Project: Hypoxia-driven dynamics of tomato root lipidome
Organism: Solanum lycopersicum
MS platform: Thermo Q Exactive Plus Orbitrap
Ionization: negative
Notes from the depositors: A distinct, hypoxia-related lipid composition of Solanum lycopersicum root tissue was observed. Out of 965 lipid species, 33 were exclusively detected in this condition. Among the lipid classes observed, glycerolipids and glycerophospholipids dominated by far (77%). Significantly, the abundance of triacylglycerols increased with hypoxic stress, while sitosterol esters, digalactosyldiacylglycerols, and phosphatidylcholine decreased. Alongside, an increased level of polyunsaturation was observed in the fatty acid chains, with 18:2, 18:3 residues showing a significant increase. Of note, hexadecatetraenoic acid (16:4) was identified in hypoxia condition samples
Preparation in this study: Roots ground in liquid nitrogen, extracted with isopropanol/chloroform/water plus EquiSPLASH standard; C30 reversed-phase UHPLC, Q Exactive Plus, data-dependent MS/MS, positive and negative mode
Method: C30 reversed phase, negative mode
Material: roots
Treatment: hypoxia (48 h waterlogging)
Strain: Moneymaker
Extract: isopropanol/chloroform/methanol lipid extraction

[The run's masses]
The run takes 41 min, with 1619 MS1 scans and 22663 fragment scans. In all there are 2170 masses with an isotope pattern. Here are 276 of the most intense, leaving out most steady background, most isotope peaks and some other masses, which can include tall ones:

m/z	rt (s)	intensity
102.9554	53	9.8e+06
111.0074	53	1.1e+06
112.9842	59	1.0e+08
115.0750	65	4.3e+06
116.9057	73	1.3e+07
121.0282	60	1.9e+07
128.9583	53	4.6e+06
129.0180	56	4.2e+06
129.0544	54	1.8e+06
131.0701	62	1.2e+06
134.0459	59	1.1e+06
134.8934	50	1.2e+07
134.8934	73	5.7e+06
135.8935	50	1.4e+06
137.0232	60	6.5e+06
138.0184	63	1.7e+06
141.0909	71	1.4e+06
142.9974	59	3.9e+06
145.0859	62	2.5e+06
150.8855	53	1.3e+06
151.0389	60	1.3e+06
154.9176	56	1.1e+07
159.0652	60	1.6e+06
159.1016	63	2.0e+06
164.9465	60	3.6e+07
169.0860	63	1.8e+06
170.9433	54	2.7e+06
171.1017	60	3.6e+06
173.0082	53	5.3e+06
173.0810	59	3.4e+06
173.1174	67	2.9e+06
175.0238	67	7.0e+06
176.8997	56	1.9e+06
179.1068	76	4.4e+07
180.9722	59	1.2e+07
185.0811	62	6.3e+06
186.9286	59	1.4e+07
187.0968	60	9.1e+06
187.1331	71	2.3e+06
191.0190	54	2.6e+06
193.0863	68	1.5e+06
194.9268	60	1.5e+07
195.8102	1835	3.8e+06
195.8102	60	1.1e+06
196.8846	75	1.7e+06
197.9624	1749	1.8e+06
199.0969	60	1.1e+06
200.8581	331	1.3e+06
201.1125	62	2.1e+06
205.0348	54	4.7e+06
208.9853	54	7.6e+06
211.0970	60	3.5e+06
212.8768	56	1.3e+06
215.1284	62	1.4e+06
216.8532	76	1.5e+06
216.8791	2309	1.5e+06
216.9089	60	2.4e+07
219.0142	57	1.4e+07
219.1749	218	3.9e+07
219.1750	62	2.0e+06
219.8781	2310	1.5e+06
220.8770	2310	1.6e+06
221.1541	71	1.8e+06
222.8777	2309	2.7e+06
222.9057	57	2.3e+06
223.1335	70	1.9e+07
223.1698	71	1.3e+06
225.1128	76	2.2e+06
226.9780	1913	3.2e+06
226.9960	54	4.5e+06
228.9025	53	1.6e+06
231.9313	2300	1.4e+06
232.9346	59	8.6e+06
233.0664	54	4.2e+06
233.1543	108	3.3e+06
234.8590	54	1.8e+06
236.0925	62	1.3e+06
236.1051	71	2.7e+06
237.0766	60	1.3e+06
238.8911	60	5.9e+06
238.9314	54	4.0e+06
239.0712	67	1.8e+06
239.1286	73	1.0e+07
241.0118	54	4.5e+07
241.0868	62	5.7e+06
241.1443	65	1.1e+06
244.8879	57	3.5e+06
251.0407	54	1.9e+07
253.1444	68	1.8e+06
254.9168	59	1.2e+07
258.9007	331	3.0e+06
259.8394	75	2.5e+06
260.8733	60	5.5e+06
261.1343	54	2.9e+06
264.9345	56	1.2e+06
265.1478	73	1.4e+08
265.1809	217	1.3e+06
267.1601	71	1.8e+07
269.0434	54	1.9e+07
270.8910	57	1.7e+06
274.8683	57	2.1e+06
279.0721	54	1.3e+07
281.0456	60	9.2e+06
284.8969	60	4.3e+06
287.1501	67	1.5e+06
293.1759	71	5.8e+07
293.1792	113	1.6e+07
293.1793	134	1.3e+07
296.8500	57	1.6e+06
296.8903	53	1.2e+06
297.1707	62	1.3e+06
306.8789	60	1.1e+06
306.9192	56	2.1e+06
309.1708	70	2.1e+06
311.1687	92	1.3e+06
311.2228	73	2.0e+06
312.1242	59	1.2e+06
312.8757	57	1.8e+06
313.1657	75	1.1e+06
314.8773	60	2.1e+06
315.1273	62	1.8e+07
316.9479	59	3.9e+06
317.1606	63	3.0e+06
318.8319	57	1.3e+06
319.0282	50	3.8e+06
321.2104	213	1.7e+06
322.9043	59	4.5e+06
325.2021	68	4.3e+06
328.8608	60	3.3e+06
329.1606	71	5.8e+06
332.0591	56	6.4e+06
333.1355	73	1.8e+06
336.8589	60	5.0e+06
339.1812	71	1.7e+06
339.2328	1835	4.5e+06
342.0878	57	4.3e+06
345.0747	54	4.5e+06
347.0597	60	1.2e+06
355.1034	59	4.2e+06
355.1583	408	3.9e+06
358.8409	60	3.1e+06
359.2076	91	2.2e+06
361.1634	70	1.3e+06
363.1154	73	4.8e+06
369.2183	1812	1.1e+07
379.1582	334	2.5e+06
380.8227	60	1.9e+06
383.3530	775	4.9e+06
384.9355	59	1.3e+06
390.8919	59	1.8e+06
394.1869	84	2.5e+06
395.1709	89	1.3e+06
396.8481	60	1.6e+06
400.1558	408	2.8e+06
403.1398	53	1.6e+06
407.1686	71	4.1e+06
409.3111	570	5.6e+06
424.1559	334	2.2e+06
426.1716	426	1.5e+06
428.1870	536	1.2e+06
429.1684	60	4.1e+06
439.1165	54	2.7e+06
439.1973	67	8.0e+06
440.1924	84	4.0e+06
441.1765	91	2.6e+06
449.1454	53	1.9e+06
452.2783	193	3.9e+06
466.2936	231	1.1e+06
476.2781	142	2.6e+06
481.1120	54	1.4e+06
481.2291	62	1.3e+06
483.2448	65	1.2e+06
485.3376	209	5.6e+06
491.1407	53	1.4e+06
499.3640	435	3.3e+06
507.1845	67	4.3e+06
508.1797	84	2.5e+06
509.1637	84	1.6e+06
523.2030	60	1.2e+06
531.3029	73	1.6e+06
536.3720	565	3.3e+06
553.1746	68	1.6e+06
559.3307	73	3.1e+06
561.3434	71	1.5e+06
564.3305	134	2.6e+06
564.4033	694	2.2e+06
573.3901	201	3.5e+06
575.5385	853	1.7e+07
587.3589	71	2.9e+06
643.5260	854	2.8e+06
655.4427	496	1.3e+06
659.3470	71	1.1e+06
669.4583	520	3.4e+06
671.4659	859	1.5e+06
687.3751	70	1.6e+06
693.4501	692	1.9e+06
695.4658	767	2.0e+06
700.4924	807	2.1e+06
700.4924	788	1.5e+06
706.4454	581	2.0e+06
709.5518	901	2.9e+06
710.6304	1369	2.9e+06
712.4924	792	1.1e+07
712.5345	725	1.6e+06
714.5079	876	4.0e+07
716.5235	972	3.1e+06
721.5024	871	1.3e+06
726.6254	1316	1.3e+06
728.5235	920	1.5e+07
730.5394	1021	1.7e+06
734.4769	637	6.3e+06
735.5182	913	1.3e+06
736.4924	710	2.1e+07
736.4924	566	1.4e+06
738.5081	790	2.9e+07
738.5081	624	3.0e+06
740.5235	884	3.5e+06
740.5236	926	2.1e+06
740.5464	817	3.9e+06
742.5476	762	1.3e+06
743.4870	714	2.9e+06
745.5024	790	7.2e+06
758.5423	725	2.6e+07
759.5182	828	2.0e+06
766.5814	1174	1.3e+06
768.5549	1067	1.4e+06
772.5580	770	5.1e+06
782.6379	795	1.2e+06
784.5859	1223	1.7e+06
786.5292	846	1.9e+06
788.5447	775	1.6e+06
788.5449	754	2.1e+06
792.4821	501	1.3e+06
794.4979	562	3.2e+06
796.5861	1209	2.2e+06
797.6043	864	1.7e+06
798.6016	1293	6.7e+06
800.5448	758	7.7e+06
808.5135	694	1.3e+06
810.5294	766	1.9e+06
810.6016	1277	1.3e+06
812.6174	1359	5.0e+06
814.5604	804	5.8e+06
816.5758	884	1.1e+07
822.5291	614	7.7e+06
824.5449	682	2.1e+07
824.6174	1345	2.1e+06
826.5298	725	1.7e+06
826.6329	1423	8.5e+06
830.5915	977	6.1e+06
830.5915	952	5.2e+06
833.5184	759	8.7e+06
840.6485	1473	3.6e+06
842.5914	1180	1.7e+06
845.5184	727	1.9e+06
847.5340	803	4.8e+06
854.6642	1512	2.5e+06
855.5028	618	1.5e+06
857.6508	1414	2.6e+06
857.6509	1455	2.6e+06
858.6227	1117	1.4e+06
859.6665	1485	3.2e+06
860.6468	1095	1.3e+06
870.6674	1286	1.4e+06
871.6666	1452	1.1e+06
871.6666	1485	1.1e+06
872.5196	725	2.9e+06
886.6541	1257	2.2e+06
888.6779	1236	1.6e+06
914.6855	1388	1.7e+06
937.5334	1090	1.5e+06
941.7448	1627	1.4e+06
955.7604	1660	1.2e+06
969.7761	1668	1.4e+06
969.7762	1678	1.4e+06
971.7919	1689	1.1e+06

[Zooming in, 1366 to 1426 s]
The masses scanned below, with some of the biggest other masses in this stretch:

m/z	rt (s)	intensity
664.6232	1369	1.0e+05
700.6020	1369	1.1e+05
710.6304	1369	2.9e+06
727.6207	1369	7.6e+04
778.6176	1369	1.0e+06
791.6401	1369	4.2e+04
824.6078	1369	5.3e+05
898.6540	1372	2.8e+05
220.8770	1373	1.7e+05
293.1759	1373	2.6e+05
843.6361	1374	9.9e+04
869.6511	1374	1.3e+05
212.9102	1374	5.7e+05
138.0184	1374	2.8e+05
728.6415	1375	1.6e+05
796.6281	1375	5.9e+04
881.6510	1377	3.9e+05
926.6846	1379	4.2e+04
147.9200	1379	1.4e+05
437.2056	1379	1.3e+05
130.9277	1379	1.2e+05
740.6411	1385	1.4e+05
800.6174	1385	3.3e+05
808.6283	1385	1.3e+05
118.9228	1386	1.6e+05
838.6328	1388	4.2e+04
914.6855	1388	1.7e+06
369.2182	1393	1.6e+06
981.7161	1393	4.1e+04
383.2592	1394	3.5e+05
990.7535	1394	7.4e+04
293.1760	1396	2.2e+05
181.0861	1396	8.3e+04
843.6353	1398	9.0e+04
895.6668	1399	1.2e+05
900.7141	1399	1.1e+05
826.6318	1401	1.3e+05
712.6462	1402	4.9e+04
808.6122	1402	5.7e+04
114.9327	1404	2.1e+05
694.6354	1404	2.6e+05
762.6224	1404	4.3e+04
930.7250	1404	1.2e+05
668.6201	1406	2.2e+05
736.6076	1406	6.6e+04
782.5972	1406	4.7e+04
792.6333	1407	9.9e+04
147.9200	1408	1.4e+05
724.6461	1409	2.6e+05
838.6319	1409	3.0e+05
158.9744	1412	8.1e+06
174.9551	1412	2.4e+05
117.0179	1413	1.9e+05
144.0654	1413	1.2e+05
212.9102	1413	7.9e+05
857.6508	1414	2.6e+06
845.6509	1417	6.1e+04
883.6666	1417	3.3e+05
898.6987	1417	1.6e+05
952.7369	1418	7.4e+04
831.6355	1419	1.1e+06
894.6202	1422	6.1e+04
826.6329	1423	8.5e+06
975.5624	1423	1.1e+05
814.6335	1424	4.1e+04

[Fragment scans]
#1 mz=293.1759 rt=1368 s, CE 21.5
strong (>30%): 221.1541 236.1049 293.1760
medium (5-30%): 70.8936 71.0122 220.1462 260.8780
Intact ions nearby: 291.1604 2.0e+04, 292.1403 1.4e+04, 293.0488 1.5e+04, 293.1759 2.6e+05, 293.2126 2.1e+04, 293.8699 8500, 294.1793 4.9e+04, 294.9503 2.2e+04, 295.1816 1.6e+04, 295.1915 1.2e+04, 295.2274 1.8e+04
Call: Likely formula C17H26O4 ([M-H]-, ion C17H25O4-). (p = 0.99).
Chance of each structure for C17H26O4 [M-H]-:
CC(C)(C)C1=CC(O)(CCC(=O)O)C=C(C(C)(C)C)C1=O (0.37)
CCOC(=O)C1=CC(O)(C(C)(C)C)C(=O)C(C(C)(C)C)=C1 (0.04)
(3,5-ditert-butyl-4-hydroxyphenyl) 3-hydroxypropanoate, CC(C)(C)c1cc(OC(=O)CCO)cc(C(C)(C)C)c1O (0.04)
something else (0.55)
Annotated peaks:
293.1760 precursor
236.1049 C13H16O4-•
221.1541 C14H21O2- loss of C3H4O2

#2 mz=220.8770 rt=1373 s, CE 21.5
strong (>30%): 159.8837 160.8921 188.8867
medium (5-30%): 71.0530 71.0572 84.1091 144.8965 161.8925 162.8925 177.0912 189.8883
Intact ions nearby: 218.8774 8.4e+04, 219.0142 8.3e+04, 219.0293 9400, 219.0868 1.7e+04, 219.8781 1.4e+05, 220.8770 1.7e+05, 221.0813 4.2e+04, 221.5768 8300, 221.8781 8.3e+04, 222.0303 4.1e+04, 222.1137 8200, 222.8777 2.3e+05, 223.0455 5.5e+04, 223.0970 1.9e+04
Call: Reads as inorganic or metal-containing ion. (p = 0.80)

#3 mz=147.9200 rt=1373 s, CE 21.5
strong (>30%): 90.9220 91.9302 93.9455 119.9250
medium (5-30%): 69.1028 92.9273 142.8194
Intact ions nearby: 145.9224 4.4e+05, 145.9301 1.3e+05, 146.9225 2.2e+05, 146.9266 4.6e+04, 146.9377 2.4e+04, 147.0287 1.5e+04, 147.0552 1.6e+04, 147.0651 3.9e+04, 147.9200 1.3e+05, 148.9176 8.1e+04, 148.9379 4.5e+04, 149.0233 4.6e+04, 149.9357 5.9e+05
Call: Reads as inorganic or metal-containing ion. (p = 0.80)

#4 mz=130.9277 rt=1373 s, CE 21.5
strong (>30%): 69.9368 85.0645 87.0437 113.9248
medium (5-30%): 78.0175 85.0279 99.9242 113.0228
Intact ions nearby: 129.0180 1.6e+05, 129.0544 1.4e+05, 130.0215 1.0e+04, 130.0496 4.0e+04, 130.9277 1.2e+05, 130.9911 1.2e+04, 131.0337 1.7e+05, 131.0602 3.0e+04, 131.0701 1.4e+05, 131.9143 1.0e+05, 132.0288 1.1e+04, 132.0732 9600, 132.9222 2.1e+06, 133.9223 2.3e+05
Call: Reads as inorganic or metal-containing ion. A better scan would help confirm this. (p = 0.78) The spectrum may be mixed.

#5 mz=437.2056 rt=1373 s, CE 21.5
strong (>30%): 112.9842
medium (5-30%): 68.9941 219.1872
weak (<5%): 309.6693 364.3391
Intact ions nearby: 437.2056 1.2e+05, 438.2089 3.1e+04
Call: Ion formula probably C23H30N2NaO5-. This ion alone may not settle the call.

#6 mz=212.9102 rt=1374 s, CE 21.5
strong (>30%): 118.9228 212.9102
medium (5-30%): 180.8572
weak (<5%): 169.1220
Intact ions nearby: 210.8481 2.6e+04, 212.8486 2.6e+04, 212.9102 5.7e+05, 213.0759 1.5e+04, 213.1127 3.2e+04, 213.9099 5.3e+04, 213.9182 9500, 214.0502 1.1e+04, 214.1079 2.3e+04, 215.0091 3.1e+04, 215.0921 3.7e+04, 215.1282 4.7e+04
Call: Reads as inorganic or metal-containing ion. (p = 0.80)

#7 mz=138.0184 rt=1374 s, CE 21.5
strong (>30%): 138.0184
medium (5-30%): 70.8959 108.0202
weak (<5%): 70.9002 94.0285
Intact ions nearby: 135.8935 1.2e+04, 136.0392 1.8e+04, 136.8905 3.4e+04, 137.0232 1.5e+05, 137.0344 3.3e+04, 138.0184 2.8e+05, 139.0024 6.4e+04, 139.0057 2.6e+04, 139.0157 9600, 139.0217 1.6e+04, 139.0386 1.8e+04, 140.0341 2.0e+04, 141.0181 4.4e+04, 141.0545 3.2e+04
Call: Reads as inorganic or metal-containing ion. A better scan would help confirm this. (p = 0.78)

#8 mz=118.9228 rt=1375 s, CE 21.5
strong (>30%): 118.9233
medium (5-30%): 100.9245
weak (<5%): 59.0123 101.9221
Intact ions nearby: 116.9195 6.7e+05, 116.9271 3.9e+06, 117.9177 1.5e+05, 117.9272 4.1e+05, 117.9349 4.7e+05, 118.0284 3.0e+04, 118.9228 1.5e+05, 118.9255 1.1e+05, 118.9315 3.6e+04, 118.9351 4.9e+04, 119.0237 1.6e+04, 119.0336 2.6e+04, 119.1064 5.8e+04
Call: Reads as inorganic or metal-containing ion. A better scan would help confirm this. (p = 0.78) The spectrum may be mixed.

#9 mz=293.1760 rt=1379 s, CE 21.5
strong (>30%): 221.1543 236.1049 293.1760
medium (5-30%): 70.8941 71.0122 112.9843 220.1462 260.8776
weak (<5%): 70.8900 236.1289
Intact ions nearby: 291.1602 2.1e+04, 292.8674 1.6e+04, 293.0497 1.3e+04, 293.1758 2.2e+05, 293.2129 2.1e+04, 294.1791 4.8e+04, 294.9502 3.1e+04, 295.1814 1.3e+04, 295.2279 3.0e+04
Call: Likely formula C17H26O4 ([M-H]-, ion C17H25O4-). (p = 0.99).
Chance of each structure for C17H26O4 [M-H]-:
CC(C)(C)C1=CC(O)(CCC(=O)O)C=C(C(C)(C)C)C1=O (0.37)
CCOC(=O)C1=CC(O)(C(C)(C)C)C(=O)C(C(C)(C)C)=C1 (0.04)
(3,5-ditert-butyl-4-hydroxyphenyl) 3-hydroxypropanoate, CC(C)(C)c1cc(OC(=O)CCO)cc(C(C)(C)C)c1O (0.04)
something else (0.55)
Annotated peaks:
293.1760 precursor
236.1049 C13H16O4-•
221.1543 C14H21O2- loss of C3H4O2

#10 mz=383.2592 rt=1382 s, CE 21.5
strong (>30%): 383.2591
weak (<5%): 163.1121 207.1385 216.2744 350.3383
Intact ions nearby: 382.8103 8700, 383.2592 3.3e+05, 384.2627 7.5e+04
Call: The ion is C25H35O3-. (p = 0.95).
Annotated peaks:
383.2591 precursor
207.1385 C13H19O2-
163.1121 C11H15O-

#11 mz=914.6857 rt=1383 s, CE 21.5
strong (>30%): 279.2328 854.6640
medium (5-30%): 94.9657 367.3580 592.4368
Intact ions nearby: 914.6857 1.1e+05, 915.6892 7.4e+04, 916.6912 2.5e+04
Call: Level 3: PC 18:2_24:0 | C50H96NO8P | [M+HCOO]-. Chain lengths come from the fragments; sn-positions and double-bond positions are open.
Annotated peaks:
854.6640 C49H93NO8P- loss of C2H4O2
367.3580 C24H47O2-
279.2328 C18H31O2-

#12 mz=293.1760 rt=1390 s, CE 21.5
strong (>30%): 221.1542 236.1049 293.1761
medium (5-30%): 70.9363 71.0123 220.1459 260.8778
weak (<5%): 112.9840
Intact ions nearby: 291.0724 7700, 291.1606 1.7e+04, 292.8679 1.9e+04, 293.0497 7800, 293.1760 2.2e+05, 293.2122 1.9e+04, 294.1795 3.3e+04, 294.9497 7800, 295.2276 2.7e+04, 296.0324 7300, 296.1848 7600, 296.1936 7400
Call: Likely formula C17H26O4 ([M-H]-, ion C17H25O4-). (p = 0.99).
Chance of each structure for C17H26O4 [M-H]-:
CC(C)(C)C1=CC(O)(CCC(=O)O)C=C(C(C)(C)C)C1=O (0.37)
CCOC(=O)C1=CC(O)(C(C)(C)C)C(=O)C(C(C)(C)C)=C1 (0.04)
(3,5-ditert-butyl-4-hydroxyphenyl) 3-hydroxypropanoate, CC(C)(C)c1cc(OC(=O)CCO)cc(C(C)(C)C)c1O (0.04)
something else (0.55)
Annotated peaks:
293.1761 precursor
236.1049 C13H16O4-•
221.1542 C14H21O2- loss of C3H4O2

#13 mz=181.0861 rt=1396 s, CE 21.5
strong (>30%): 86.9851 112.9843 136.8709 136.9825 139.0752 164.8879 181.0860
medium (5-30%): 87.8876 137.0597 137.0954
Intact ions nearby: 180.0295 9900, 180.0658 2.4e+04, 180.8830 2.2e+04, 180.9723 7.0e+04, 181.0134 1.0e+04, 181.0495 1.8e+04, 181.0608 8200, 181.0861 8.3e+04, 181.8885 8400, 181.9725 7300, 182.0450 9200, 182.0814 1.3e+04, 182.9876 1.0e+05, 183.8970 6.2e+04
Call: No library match. Formula: undetermined. Precursor loses C2H2O to 139.0752. The spectrum may be mixed.

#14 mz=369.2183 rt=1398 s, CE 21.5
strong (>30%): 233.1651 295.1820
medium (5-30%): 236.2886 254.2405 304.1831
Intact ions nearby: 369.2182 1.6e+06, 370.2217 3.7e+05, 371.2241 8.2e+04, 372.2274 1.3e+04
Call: Ion formula probably C22H29N2O3-. (p = 0.87).
Annotated peaks:
295.1820 C19H23N2O- loss of C3H6O2
233.1651 C14H21N2O-

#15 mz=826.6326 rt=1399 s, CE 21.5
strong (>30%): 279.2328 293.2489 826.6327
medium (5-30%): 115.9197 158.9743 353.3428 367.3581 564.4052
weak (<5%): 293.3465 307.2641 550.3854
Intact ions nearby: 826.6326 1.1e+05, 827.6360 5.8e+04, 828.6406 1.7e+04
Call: [M-H]- of PE 42:2, C47H90NO8P. (p = 0.97).
Annotated peaks:
826.6327 precursor
367.3581 C24H47O2-
353.3428 C23H45O2-
307.2641 C20H35O2-
293.2489 C19H33O2-
279.2328 C18H31O2-

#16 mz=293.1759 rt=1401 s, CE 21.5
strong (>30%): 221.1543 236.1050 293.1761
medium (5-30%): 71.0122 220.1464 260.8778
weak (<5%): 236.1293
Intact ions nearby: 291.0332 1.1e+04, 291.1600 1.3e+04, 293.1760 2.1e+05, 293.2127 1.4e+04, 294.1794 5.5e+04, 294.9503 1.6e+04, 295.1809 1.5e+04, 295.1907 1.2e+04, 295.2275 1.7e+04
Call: Likely formula C17H26O4 ([M-H]-, ion C17H25O4-). (p = 0.99).
Chance of each structure for C17H26O4 [M-H]-:
CC(C)(C)C1=CC(O)(CCC(=O)O)C=C(C(C)(C)C)C1=O (0.37)
CCOC(=O)C1=CC(O)(C(C)(C)C)C(=O)C(C(C)(C)C)=C1 (0.04)
(3,5-ditert-butyl-4-hydroxyphenyl) 3-hydroxypropanoate, CC(C)(C)c1cc(OC(=O)CCO)cc(C(C)(C)C)c1O (0.04)
something else (0.55)
Annotated peaks:
293.1761 precursor
236.1050 C13H16O4-•
221.1543 C14H21O2- loss of C3H4O2
220.1464 C14H20O2-•

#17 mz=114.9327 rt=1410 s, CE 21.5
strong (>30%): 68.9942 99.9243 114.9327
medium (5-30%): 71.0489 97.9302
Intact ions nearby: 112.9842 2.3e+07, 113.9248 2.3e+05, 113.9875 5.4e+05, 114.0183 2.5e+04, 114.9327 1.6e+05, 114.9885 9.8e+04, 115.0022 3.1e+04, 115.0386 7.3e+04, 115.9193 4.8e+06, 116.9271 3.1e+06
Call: Reads as inorganic or metal-containing ion. A better scan would help confirm this. (p = 0.78) The spectrum may be mixed.

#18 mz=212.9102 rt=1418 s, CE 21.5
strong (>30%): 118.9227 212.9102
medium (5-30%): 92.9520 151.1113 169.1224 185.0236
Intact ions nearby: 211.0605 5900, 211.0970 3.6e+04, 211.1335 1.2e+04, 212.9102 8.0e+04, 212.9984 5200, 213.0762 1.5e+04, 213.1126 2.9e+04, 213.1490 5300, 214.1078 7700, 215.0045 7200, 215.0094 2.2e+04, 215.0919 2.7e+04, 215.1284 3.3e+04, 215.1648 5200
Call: Reads as inorganic or metal-containing ion. A better scan would help confirm this. (p = 0.78)

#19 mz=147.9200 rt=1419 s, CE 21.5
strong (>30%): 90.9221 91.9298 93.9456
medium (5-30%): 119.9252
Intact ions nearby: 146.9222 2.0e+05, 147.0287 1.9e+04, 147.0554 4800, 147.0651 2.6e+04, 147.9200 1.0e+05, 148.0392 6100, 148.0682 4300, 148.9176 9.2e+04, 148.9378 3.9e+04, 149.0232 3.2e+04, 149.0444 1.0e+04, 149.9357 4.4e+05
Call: Reads as inorganic or metal-containing ion. (p = 0.80)

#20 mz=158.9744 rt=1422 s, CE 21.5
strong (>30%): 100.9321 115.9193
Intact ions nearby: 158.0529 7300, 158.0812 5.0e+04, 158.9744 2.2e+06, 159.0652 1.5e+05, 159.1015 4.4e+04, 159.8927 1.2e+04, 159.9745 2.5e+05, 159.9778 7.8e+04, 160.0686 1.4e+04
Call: Reads as inorganic or metal-containing ion. (p = 0.80)

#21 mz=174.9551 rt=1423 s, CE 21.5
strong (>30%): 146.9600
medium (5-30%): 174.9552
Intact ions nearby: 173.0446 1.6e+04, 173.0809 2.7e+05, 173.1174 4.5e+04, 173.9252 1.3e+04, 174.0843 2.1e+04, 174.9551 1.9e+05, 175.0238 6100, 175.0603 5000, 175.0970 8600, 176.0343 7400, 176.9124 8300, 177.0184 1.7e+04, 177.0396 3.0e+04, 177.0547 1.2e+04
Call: Reads as inorganic or metal-containing ion. A better scan would help confirm this. (p = 0.78)

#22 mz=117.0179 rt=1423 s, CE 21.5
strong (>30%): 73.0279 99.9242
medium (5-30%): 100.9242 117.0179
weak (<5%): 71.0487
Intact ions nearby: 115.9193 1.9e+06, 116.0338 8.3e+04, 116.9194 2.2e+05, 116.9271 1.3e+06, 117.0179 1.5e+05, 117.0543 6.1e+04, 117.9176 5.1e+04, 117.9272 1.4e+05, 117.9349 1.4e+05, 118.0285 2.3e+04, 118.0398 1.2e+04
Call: Reads as inorganic or metal-containing ion. (p = 0.80) The spectrum may be mixed.

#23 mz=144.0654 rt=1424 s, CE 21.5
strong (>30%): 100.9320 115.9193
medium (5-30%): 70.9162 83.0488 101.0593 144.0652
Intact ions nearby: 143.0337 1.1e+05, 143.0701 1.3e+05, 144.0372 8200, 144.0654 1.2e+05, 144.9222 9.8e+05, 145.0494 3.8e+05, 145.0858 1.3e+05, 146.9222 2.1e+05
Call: Reads as inorganic or metal-containing ion. (p = 0.80)

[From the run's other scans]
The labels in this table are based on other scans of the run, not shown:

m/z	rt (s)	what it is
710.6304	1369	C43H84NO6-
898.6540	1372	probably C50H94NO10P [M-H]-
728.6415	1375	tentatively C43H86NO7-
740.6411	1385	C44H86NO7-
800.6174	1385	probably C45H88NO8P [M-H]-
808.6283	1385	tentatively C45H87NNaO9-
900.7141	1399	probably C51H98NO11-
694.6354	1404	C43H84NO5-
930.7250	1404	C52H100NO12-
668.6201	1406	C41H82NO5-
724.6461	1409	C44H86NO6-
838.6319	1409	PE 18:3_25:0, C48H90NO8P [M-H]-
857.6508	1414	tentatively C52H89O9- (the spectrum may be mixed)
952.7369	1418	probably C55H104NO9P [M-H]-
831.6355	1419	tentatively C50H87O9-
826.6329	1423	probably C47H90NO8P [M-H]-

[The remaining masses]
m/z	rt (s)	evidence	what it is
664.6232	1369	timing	probably [M-H]- of the molecule that gives 710.6304 (C42H83NO4)
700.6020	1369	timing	probably [M+Cl]- of the molecule that gives 710.6304 (C42H83NO4)
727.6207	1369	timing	probably [M+NO3]- of the molecule that gives 710.6304 (C42H83NO4)
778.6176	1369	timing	probably [M+HCOO+HCOONa]- of the molecule that gives 710.6304 (C42H83NO4)
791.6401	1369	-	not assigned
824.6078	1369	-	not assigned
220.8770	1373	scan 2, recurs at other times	probably an inorganic or metal-containing ion (perhaps background, or a peak's tail)
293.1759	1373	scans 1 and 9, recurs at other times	probably C17H26O4 [M-H]- (perhaps background, or a peak's tail)
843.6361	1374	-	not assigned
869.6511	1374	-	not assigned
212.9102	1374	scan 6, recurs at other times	probably an inorganic or metal-containing ion (perhaps background, or a peak's tail)
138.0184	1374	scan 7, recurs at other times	probably an inorganic or metal-containing ion (perhaps background, or a peak's tail)
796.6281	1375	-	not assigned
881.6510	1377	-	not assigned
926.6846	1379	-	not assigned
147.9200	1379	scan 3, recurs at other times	probably an inorganic or metal-containing ion (perhaps background, or a peak's tail)
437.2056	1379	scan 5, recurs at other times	tentatively C23H30N2NaO5- (perhaps background, or a peak's tail)
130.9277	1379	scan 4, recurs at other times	probably an inorganic or metal-containing ion (perhaps background, or a peak's tail)
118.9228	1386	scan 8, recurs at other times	probably an inorganic or metal-containing ion (perhaps background, or a peak's tail)
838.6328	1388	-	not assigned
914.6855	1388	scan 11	PC 18:2_24:0, C50H96NO8P [M+HCOO]-
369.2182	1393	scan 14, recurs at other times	tentatively C22H29N2O3- (perhaps background, or a peak's tail)
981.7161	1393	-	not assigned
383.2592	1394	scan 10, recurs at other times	C25H35O3- (perhaps background, or a peak's tail)
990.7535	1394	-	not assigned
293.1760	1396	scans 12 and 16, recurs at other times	probably C17H26O4 [M-H]- (perhaps background, or a peak's tail)
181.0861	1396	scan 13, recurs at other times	not assigned (perhaps background, or a peak's tail)
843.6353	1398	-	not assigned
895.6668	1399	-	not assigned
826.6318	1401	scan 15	PE 42:2, C47H90NO8P [M-H]-
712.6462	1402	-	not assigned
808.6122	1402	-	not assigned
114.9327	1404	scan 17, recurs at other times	probably an inorganic or metal-containing ion (perhaps background, or a peak's tail)
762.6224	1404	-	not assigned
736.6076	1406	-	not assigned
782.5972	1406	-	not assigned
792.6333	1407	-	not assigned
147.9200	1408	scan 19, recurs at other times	probably an inorganic or metal-containing ion (perhaps background, or a peak's tail)
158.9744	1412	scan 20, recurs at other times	probably an inorganic or metal-containing ion (perhaps background, or a peak's tail)
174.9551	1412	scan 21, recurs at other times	probably an inorganic or metal-containing ion (perhaps background, or a peak's tail)
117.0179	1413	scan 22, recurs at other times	probably an inorganic or metal-containing ion (perhaps background, or a peak's tail)
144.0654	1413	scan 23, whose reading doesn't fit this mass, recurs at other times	not assigned (perhaps background, or a peak's tail)
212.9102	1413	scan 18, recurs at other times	probably an inorganic or metal-containing ion (perhaps background, or a peak's tail)
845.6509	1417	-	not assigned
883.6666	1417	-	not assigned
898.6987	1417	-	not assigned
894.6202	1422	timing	probably [M-H+HCOONa]- of the molecule that gives 826.6329 (C47H90NO8P)
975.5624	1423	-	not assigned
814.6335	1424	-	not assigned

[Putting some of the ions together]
- At 1369 s, 5 masses probably come from one molecule, C42H83NO4: 710.6304 [M+HCOO]-, 664.6232 [M-H]-, 700.6020 [M+Cl]-, 727.6207 [M+NO3]- and 778.6176 [M+HCOO+HCOONa]-.
- At 1423 s, 2 masses probably come from one molecule, C47H90NO8P: 826.6329 [M-H]- and 894.6202 [M-H+HCOONa]-.